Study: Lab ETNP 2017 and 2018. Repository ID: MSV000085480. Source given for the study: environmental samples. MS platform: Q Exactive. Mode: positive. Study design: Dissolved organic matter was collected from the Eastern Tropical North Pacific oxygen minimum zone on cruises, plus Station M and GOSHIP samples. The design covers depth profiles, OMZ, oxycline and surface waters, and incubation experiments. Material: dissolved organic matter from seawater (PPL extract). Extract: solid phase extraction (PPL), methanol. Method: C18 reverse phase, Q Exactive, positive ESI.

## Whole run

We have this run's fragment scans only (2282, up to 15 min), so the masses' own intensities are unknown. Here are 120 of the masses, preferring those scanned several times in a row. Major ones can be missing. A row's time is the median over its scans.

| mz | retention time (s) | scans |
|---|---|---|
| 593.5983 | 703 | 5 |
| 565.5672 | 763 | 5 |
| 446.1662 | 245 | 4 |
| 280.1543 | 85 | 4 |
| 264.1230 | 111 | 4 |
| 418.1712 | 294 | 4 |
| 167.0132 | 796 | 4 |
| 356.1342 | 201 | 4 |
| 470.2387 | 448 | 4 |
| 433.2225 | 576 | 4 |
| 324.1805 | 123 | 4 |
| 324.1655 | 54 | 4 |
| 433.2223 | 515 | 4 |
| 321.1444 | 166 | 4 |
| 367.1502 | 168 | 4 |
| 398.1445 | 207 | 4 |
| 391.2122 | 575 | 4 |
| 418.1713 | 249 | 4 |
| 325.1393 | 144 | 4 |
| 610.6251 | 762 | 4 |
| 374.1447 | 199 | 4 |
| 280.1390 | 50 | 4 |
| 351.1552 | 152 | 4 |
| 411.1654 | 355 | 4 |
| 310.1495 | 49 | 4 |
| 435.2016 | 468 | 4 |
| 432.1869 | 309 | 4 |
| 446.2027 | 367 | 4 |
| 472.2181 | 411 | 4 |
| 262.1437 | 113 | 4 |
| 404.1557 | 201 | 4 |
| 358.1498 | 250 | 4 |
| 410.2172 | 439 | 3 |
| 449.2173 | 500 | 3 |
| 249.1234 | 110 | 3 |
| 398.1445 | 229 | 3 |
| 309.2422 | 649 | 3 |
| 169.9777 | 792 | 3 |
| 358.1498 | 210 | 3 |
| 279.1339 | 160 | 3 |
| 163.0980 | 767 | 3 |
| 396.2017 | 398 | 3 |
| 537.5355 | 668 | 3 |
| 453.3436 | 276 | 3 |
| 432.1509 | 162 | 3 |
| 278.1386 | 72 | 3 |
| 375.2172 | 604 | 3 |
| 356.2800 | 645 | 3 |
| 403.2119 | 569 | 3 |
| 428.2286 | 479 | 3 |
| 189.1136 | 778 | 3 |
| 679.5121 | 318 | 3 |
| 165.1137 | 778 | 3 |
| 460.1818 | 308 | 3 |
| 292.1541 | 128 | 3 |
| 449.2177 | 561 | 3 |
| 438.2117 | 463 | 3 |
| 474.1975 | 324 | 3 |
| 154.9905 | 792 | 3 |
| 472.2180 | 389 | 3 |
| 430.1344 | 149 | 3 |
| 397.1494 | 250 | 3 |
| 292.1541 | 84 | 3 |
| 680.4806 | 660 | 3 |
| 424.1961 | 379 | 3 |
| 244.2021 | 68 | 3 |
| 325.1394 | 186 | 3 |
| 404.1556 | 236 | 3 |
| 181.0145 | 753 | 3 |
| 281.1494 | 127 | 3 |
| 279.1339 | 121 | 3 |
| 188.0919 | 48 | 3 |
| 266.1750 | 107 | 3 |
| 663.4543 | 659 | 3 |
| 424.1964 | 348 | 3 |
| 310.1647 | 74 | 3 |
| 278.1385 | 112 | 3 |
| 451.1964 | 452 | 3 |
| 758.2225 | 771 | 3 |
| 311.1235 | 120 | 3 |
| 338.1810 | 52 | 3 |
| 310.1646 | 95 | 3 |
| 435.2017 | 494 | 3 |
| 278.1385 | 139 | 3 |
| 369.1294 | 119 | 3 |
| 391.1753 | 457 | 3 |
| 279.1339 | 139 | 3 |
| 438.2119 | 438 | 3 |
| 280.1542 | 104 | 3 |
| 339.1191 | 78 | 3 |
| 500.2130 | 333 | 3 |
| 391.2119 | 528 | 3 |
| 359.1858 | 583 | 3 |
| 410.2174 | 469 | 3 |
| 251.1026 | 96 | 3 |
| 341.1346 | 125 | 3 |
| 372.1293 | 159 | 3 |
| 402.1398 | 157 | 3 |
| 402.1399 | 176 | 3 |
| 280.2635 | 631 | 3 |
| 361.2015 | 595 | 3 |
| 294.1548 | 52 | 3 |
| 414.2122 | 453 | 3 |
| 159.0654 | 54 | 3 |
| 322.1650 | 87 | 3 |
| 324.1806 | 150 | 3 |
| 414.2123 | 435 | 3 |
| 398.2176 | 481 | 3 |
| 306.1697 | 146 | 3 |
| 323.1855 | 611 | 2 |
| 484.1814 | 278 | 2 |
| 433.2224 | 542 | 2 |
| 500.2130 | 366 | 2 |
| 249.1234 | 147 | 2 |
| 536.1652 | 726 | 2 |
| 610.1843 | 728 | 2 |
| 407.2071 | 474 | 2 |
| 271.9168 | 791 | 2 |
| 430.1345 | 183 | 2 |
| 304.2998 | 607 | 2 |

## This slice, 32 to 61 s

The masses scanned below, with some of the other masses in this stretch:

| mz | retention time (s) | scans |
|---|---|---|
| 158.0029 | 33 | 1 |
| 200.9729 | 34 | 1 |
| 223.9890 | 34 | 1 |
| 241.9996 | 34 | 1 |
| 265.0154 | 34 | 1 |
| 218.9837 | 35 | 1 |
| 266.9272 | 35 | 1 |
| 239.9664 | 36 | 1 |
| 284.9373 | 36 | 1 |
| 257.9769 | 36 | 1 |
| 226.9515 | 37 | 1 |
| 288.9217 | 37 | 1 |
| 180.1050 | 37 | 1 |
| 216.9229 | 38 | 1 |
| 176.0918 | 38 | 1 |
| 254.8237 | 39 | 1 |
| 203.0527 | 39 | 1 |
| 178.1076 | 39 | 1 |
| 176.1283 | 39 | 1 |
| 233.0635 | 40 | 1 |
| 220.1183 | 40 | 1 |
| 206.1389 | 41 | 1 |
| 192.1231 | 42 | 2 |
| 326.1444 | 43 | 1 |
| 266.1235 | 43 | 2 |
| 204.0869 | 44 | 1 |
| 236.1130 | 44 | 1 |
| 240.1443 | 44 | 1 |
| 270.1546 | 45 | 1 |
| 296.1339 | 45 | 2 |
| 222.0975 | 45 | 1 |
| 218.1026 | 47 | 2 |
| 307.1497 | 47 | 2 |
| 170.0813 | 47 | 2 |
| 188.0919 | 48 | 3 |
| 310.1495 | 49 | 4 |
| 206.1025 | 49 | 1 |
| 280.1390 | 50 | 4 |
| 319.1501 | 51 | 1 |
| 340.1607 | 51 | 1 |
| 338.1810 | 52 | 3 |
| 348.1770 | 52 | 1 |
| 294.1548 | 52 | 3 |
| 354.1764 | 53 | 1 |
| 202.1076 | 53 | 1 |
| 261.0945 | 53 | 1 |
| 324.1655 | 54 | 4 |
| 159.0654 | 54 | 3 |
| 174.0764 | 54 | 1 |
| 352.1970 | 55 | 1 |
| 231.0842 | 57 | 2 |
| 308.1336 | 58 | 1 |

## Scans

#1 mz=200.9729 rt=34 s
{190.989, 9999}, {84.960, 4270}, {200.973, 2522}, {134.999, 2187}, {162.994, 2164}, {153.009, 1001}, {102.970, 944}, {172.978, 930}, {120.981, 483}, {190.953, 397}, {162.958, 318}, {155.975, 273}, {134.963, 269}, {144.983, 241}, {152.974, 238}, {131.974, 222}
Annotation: Probably not a sample metabolite as such: calcium adduct ion, CaC8H3NO3+. (p = 0.93)

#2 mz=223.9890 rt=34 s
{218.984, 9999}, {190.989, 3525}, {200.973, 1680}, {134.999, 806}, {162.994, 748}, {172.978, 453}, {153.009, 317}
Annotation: Likely metal adduct ion. (p = 0.58)

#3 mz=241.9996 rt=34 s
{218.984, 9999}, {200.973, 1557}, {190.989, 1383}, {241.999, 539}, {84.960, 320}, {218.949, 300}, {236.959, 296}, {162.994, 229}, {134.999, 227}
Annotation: Likely inorganic or metal-containing ion. (p = 0.80)

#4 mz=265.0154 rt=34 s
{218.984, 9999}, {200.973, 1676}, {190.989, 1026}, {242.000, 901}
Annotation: Likely metal adduct ion. (p = 0.66)

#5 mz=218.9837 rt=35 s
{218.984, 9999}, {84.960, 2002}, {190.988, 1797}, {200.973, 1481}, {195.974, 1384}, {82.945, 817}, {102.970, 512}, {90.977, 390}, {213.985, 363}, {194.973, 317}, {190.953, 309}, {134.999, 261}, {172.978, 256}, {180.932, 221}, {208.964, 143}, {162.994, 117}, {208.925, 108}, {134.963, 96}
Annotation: Likely inorganic or metal-containing ion. (p = 0.80)

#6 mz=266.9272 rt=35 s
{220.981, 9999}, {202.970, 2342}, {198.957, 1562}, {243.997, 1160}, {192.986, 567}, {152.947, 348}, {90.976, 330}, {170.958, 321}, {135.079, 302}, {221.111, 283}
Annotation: Likely inorganic or metal-containing ion. (p = 0.80)

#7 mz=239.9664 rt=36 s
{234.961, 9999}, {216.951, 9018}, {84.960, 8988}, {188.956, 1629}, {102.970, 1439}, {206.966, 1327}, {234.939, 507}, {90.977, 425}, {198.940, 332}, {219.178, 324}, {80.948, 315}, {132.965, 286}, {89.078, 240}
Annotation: Likely inorganic or metal-containing ion. (p = 0.80)

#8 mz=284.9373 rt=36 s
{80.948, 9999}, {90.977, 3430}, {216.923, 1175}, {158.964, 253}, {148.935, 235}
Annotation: Likely inorganic or metal-containing ion. (p = 0.80)

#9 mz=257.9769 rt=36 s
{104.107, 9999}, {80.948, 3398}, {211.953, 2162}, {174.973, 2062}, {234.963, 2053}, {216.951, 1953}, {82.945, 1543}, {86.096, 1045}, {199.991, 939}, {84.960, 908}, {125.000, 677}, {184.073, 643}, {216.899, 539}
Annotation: Likely inorganic or metal-containing ion. This scan alone may not settle the call. (p = 0.78)

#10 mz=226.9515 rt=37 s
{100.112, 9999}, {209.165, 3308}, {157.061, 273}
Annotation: Likely salt cluster ion. This scan alone may not settle the call. (p = 0.78)

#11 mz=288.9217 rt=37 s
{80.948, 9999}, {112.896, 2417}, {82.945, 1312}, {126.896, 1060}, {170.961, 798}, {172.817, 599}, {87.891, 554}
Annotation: Likely inorganic or metal-containing ion. (p = 0.80)

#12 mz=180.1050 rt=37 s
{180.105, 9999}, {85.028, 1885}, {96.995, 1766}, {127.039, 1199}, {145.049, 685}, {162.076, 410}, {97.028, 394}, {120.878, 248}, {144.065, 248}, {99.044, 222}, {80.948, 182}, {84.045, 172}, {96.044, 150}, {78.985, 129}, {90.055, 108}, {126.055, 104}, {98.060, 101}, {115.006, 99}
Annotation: By mass alone: 90.055 C3H8NO2+.

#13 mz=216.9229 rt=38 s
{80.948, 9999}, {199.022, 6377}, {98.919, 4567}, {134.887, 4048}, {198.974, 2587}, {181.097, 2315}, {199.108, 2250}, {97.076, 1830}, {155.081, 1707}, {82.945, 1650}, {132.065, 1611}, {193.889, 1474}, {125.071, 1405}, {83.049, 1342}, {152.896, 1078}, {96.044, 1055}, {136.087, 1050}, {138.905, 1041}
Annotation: Likely inorganic or metal-containing ion. This scan alone may not settle the call. (p = 0.78)

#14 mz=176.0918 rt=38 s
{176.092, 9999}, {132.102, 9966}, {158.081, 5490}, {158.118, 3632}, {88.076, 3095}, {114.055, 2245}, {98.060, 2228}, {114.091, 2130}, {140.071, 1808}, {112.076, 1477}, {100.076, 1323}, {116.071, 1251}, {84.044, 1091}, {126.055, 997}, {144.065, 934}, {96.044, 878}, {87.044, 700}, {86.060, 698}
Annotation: Likely formula C7H13NO4 ([M+H]+, ion C7H14NO4+). (p = 0.75).
Annotated peaks: 84.044: C4H6NO+ (loss of C3H8O3); 86.060: C4H8NO+ (loss of C3H6O3); 87.044: C4H7O2+ (loss of C3H7NO2); 88.076: C4H10NO+ (loss of C3H4O3); 96.044: C5H6NO+; 98.060: C5H8NO+ (loss of C2H6O3); 100.076: C5H10NO+ (loss of C2H4O3); 112.076: C6H10NO+ (loss of CH2O2 + H2O); 114.055: C5H8NO2+ (loss of C2H6O2); 114.091: C6H12NO+ (loss of CH2O3); 116.071: C5H10NO2+ (loss of C2H4O2); 126.055: C6H8NO2+; 132.102: C6H14NO2+ (loss of CO2); 140.071: C7H10NO2+ (loss of 2 H2O); 144.065: C6H10NO3+ (loss of CH4O); 158.081: C7H12NO3+ (loss of H2O); 176.092: C7H14NO4+ precursor

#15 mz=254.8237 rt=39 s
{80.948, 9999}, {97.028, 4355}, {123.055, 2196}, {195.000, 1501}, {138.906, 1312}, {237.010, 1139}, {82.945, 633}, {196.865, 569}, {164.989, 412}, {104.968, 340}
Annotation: Probably not a sample metabolite as such: salt cluster ion, Cl4Na5+. (p = 0.96)

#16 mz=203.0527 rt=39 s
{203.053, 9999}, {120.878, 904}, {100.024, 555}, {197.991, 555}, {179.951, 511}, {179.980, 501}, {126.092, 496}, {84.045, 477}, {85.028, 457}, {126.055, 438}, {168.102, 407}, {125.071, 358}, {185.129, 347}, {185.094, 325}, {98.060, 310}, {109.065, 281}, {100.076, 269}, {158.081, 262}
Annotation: Composition C6H12NaO6+; not identified further. This scan alone may not settle the call.

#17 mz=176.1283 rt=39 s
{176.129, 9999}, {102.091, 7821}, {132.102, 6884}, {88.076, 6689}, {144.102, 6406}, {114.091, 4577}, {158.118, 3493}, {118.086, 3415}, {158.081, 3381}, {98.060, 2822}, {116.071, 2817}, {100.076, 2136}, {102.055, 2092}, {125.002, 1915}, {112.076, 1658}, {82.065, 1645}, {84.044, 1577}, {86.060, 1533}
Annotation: Likely formula C8H17NO3 ([M+H]+, ion C8H18NO3+). (p = 0.85).
Annotated peaks: 82.065: C5H8N+; 84.044: C4H6NO+; 86.060: C4H8NO+ (loss of C4H10O2); 88.076: C4H10NO+ (loss of C4H8O2); 98.060: C5H8NO+; 100.076: C5H10NO+ (loss of C3H8O2); 102.055: C4H8NO2+ (loss of C4H10O); 102.091: C5H12NO+ (loss of C3H6O2); 112.076: C6H10NO+; 114.091: C6H12NO+ (loss of C2H6O2); 116.071: C5H10NO2+ (loss of C3H8O); 118.086: C5H12NO2+ (loss of C3H6O); 132.102: C6H14NO2+ (loss of C2H4O); 144.102: C7H14NO2+ (loss of CH4O); 158.118: C8H16NO2+ (loss of H2O); 176.129: C8H18NO3+ precursor

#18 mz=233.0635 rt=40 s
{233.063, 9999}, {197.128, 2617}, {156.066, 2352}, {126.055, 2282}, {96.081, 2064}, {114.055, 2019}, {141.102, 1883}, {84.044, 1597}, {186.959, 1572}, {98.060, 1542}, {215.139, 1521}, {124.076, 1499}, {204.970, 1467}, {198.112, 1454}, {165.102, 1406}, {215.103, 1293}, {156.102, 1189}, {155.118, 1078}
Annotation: Ion formula probably C7H14NaO7+. This scan alone may not settle the call. Some main peaks are unassigned, so the spectrum may be mixed.

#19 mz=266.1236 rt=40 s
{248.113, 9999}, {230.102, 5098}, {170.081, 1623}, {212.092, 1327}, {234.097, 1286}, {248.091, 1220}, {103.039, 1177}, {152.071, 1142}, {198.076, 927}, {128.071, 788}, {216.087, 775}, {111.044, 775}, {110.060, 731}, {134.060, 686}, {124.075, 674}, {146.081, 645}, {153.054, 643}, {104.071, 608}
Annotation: Likely formula C10H19NO7 ([M+H]+, ion C10H20NO7+). (p = 0.97).
Annotated peaks: 103.039: C4H7O3+; 104.071: C4H10NO2+; 110.060: C6H8NO+; 111.044: C6H7O2+; 124.075: C7H10NO+; 128.071: C6H10NO2+; 134.060: C8H8NO+; 146.081: C6H12NO3+; 152.071: C8H10NO2+; 153.054: C8H9O3+; 170.081: C8H12NO3+; 198.076: C9H12NO4+; 212.092: C10H14NO4+ (loss of 3 H2O); 216.087: C9H14NO5+; 230.102: C10H16NO5+ (loss of 2 H2O); 234.097: C9H16NO6+ (loss of CH4O); 248.113: C10H18NO6+ (loss of H2O)

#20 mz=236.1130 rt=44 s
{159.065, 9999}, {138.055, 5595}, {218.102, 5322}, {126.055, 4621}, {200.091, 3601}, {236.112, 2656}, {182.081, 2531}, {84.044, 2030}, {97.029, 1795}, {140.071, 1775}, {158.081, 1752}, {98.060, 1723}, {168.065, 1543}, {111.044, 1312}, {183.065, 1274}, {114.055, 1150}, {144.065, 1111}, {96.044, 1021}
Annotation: Likely formula C9H17NO6 ([M+H]+, ion C9H18NO6+). (p = 0.85).
Annotated peaks: 84.044: C4H6NO+; 96.044: C5H6NO+; 97.029: C5H5O2+; 98.060: C5H8NO+; 111.044: C6H7O2+; 114.055: C5H8NO2+; 126.055: C6H8NO2+; 138.055: C7H8NO2+; 140.071: C7H10NO2+; 144.065: C6H10NO3+ (loss of C3H8O3); 158.081: C7H12NO3+ (loss of C2H6O3); 159.065: C7H11O4+ (loss of C2H7NO2); 168.065: C8H10NO3+; 182.081: C9H12NO3+ (loss of 3 H2O); 183.065: C9H11O4+ (loss of 2 H2O + NH3); 200.091: C9H14NO4+ (loss of 2 H2O); 218.102: C9H16NO5+ (loss of H2O); 236.112: C9H18NO6+ precursor

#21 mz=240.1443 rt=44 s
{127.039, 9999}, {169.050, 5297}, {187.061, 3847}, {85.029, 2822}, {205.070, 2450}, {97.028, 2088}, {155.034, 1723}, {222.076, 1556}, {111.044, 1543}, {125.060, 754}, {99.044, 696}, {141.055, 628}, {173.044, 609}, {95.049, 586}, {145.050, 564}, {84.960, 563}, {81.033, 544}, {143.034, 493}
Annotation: Composition C9H22NO6+; not identified further. Another ion of the same compound would help confirm this. (p = 0.91).
Annotated peaks: 81.033: C5H5O+; 85.029: C4H5O2+; 95.049: C6H7O+; 97.028: C5H5O2+; 99.044: C5H7O2+; 111.044: C6H7O2+; 125.060: C7H9O2+; 127.039: C6H7O3+; 141.055: C7H9O3+; 145.050: C6H9O4+

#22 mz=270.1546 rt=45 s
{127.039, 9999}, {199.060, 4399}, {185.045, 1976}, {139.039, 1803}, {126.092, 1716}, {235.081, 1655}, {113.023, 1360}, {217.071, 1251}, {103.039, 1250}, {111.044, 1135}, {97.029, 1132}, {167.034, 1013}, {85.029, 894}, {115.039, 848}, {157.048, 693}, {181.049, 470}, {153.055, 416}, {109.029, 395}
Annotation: Ion formula probably C10H24NO7+. Another ion of the same compound would help confirm this. (p = 0.66).
Annotated peaks: 85.029: C4H5O2+; 97.029: C5H5O2+; 103.039: C4H7O3+; 111.044: C6H7O2+; 113.023: C5H5O3+; 115.039: C5H7O3+; 126.092: C7H12NO+; 127.039: C6H7O3+; 139.039: C7H7O3+; 153.055: C8H9O3+

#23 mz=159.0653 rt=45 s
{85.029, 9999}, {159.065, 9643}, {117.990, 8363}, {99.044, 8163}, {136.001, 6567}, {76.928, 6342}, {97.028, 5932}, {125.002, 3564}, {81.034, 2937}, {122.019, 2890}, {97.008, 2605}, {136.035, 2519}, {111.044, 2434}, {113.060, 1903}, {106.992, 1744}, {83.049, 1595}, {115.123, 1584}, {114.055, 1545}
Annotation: Likely formula C7H10O4 ([M+H]+, ion C7H11O4+).

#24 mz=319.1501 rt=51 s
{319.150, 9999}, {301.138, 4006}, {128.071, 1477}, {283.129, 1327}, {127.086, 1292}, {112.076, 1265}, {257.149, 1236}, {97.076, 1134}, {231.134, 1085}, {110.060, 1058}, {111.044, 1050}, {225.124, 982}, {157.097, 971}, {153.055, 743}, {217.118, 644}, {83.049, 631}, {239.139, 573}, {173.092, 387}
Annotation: Likely formula C13H22N2O7 ([M+H]+, ion C13H23N2O7+). (p = 0.84).
Annotated peaks: 83.049: C5H7O+; 97.076: C5H9N2+; 110.060: C6H8NO+; 111.044: C6H7O2+; 112.076: C6H10NO+; 127.086: C6H11N2O+; 128.071: C6H10NO2+; 153.055: C8H9O3+; 157.097: C7H13N2O2+; 173.092: C7H13N2O3+; 217.118: C9H17N2O4+; 225.124: C11H17N2O3+ (loss of C2H6O4); 231.134: C10H19N2O4+ (loss of C3H4O3); 239.139: C12H19N2O3+ (loss of CH4O4); 257.149: C12H21N2O4+ (loss of CH2O3); 283.129: C13H19N2O5+ (loss of 2 H2O); 301.138: C13H21N2O6+ (loss of H2O); 319.150: C13H23N2O7+ precursor

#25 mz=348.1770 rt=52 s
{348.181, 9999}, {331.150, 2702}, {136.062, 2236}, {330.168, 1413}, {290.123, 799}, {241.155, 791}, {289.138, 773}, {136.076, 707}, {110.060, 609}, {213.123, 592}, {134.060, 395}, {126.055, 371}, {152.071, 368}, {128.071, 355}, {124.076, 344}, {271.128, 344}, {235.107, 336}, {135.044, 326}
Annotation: Precursor loses NH3 to 331.150. By mass alone: 152.071 C8H10NO2+, 136.076 C8H10NO+, 128.071 C6H10NO2+, 124.076 C7H10NO+, 110.060 C6H8NO+.

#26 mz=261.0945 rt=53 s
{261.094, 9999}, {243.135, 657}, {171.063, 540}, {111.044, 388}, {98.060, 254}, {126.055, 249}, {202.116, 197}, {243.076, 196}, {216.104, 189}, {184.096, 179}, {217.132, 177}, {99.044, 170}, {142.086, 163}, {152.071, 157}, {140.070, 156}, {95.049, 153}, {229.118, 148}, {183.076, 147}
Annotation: Ion formula probably C9H18NaO7+. This scan alone may not settle the call.

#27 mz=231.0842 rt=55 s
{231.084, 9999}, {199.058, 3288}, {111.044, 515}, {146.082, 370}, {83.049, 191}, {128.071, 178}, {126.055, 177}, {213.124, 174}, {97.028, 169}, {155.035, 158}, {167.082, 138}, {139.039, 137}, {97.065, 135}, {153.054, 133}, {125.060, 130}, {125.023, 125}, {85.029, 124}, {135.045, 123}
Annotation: Likely formula C8H16O6 ([M+Na]+, ion C8H16NaO6+). (p = 0.89).
Annotated peaks: 83.049: C5H7O+; 97.028: C5H5O2+; 97.065: C6H9O+; 111.044: C6H7O2+; 139.039: C7H7O3+; 153.054: C8H9O3+; 199.058: C7H12NaO5+ (loss of CH4O); 231.084: C8H16NaO6+ precursor

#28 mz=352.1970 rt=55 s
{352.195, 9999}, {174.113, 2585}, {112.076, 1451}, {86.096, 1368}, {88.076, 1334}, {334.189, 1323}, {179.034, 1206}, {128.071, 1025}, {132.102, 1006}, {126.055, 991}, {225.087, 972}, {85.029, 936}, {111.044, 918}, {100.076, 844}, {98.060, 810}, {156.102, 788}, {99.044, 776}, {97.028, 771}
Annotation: Composition C15H30NO8+; not identified further. This scan alone may not settle the call. (p = 0.96).
Annotated peaks: 85.029: C4H5O2+; 86.096: C5H12N+; 88.076: C4H10NO+; 97.028: C5H5O2+; 98.060: C5H8NO+; 99.044: C5H7O2+; 100.076: C5H10NO+; 111.044: C6H7O2+; 112.076: C6H10NO+; 126.055: C6H8NO2+; 128.071: C6H10NO2+; 132.102: C6H14NO2+; 156.102: C8H14NO2+; 174.113: C8H16NO3+; 179.034: C9H7O4+; 352.195: C15H30NO8+ precursor

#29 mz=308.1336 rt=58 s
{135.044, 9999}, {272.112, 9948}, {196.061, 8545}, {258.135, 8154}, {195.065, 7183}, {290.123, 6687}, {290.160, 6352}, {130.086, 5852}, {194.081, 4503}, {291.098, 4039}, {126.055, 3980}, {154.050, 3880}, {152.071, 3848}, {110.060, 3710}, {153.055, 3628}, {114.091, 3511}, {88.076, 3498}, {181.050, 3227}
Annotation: Likely formula C12H21NO8 ([M+H]+, ion C12H22NO8+). (p = 0.93). Likely class: Organooxygen compounds.
Annotated peaks: 88.076: C4H10NO+; 110.060: C6H8NO+; 114.091: C6H12NO+; 126.055: C6H8NO2+; 130.086: C6H12NO2+; 135.044: C8H7O2+; 152.071: C8H10NO2+; 153.055: C8H9O3+; 154.050: C7H8NO3+; 181.050: C9H9O4+; 194.081: C10H12NO3+; 195.065: C10H11O4+; 196.061: C9H10NO4+; 272.112: C12H18NO6+ (loss of 2 H2O); 290.123: C12H20NO7+ (loss of H2O)

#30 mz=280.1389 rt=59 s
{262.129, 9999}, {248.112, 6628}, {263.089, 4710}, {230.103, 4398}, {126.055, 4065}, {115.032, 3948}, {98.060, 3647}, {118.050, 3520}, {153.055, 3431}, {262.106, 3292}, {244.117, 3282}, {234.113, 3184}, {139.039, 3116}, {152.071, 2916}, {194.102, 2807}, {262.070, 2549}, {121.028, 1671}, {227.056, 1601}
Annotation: Ion formula probably C11H22NO7+. (p = 0.58).
Annotated peaks: 98.060: C5H8NO+; 118.050: C4H8NO3+; 121.028: C7H5O2+; 126.055: C6H8NO2+; 139.039: C7H7O3+; 152.071: C8H10NO2+; 153.055: C8H9O3+; 194.102: C7H16NO5+ (loss of C4H6O2); 230.103: C10H16NO5+; 244.117: C11H18NO5+ (loss of 2 H2O); 248.112: C10H18NO6+ (loss of CH4O); 262.129: C11H20NO6+ (loss of H2O)

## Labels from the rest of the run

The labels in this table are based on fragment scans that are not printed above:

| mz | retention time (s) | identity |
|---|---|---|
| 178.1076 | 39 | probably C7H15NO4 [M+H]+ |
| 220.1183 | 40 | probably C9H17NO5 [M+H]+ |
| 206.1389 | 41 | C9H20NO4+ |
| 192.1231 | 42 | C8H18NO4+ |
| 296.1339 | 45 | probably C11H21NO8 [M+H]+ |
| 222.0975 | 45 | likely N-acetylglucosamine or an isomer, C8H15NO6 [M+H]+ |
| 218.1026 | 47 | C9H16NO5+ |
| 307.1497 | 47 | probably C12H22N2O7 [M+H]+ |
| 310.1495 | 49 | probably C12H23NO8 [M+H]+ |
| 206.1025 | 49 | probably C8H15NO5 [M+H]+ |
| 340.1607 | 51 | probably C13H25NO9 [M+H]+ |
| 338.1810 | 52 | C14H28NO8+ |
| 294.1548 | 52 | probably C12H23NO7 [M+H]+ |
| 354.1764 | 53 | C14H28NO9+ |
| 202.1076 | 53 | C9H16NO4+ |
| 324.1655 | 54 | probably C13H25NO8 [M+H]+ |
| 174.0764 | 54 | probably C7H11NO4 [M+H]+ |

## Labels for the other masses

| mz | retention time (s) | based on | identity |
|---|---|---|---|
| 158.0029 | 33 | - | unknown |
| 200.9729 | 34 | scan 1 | probably a calcium adduct ion |
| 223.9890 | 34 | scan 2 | probably a metal adduct ion |
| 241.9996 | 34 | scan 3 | probably an inorganic or metal-containing ion |
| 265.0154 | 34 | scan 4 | probably a metal adduct ion |
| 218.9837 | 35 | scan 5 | probably an inorganic or metal-containing ion |
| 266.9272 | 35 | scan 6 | probably an inorganic or metal-containing ion |
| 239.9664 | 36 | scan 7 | probably an inorganic or metal-containing ion |
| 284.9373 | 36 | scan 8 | probably an inorganic or metal-containing ion |
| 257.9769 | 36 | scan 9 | probably an inorganic or metal-containing ion |
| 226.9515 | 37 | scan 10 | probably a salt cluster ion |
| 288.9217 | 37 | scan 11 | probably an inorganic or metal-containing ion |
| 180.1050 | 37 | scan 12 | unknown |
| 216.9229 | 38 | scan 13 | probably an inorganic or metal-containing ion |
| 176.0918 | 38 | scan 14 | probably C7H13NO4 [M+H]+ |
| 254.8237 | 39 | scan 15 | probably a salt cluster ion |
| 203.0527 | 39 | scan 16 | probably C6H12NaO6+ |
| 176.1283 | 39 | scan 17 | probably C8H17NO3 [M+H]+ |
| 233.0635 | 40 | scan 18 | tentatively C7H14NaO7+ (the spectrum may be mixed) |
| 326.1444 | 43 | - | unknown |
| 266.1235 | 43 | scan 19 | probably C10H19NO7 [M+H]+ |
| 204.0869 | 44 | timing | probably [M+H-H2O]+ of the molecule that gives 222.0975 (likely N-acetylglucosamine or an isomer) |
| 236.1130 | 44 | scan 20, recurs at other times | probably C9H17NO6 [M+H]+ (perhaps background, or a peak's tail) |
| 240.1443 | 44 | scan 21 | probably C9H22NO6+ |
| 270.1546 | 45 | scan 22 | tentatively C10H24NO7+ |
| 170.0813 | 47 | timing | probably [M+H-2H2O]+ of the molecule that gives 206.1025 (C8H15NO5) |
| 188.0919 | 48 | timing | probably [M+H-H2O]+ of the molecule that gives 206.1025 (C8H15NO5) |
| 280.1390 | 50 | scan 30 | tentatively C11H22NO7+ |
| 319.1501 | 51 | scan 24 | probably C13H22N2O7 [M+H]+ |
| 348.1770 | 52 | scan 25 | unknown |
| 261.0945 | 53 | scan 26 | tentatively C9H18NaO7+ |
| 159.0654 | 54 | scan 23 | probably C7H10O4 [M+H]+ |
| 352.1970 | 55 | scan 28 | probably C15H30NO8+ |
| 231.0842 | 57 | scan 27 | probably C8H16O6 [M+Na]+ |
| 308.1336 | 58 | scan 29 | probably C12H21NO8 [M+H]+ |

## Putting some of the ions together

- At 45 s, 2 masses probably come from one molecule, likely N-acetylglucosamine or an isomer (C8H15NO6): 222.0975 [M+H]+ and 204.0869 [M+H-H2O]+.
- At 49 s, 3 masses probably come from one molecule, C8H15NO5: 206.1025 [M+H]+, 188.0919 [M+H-H2O]+ and 170.0813 [M+H-2H2O]+.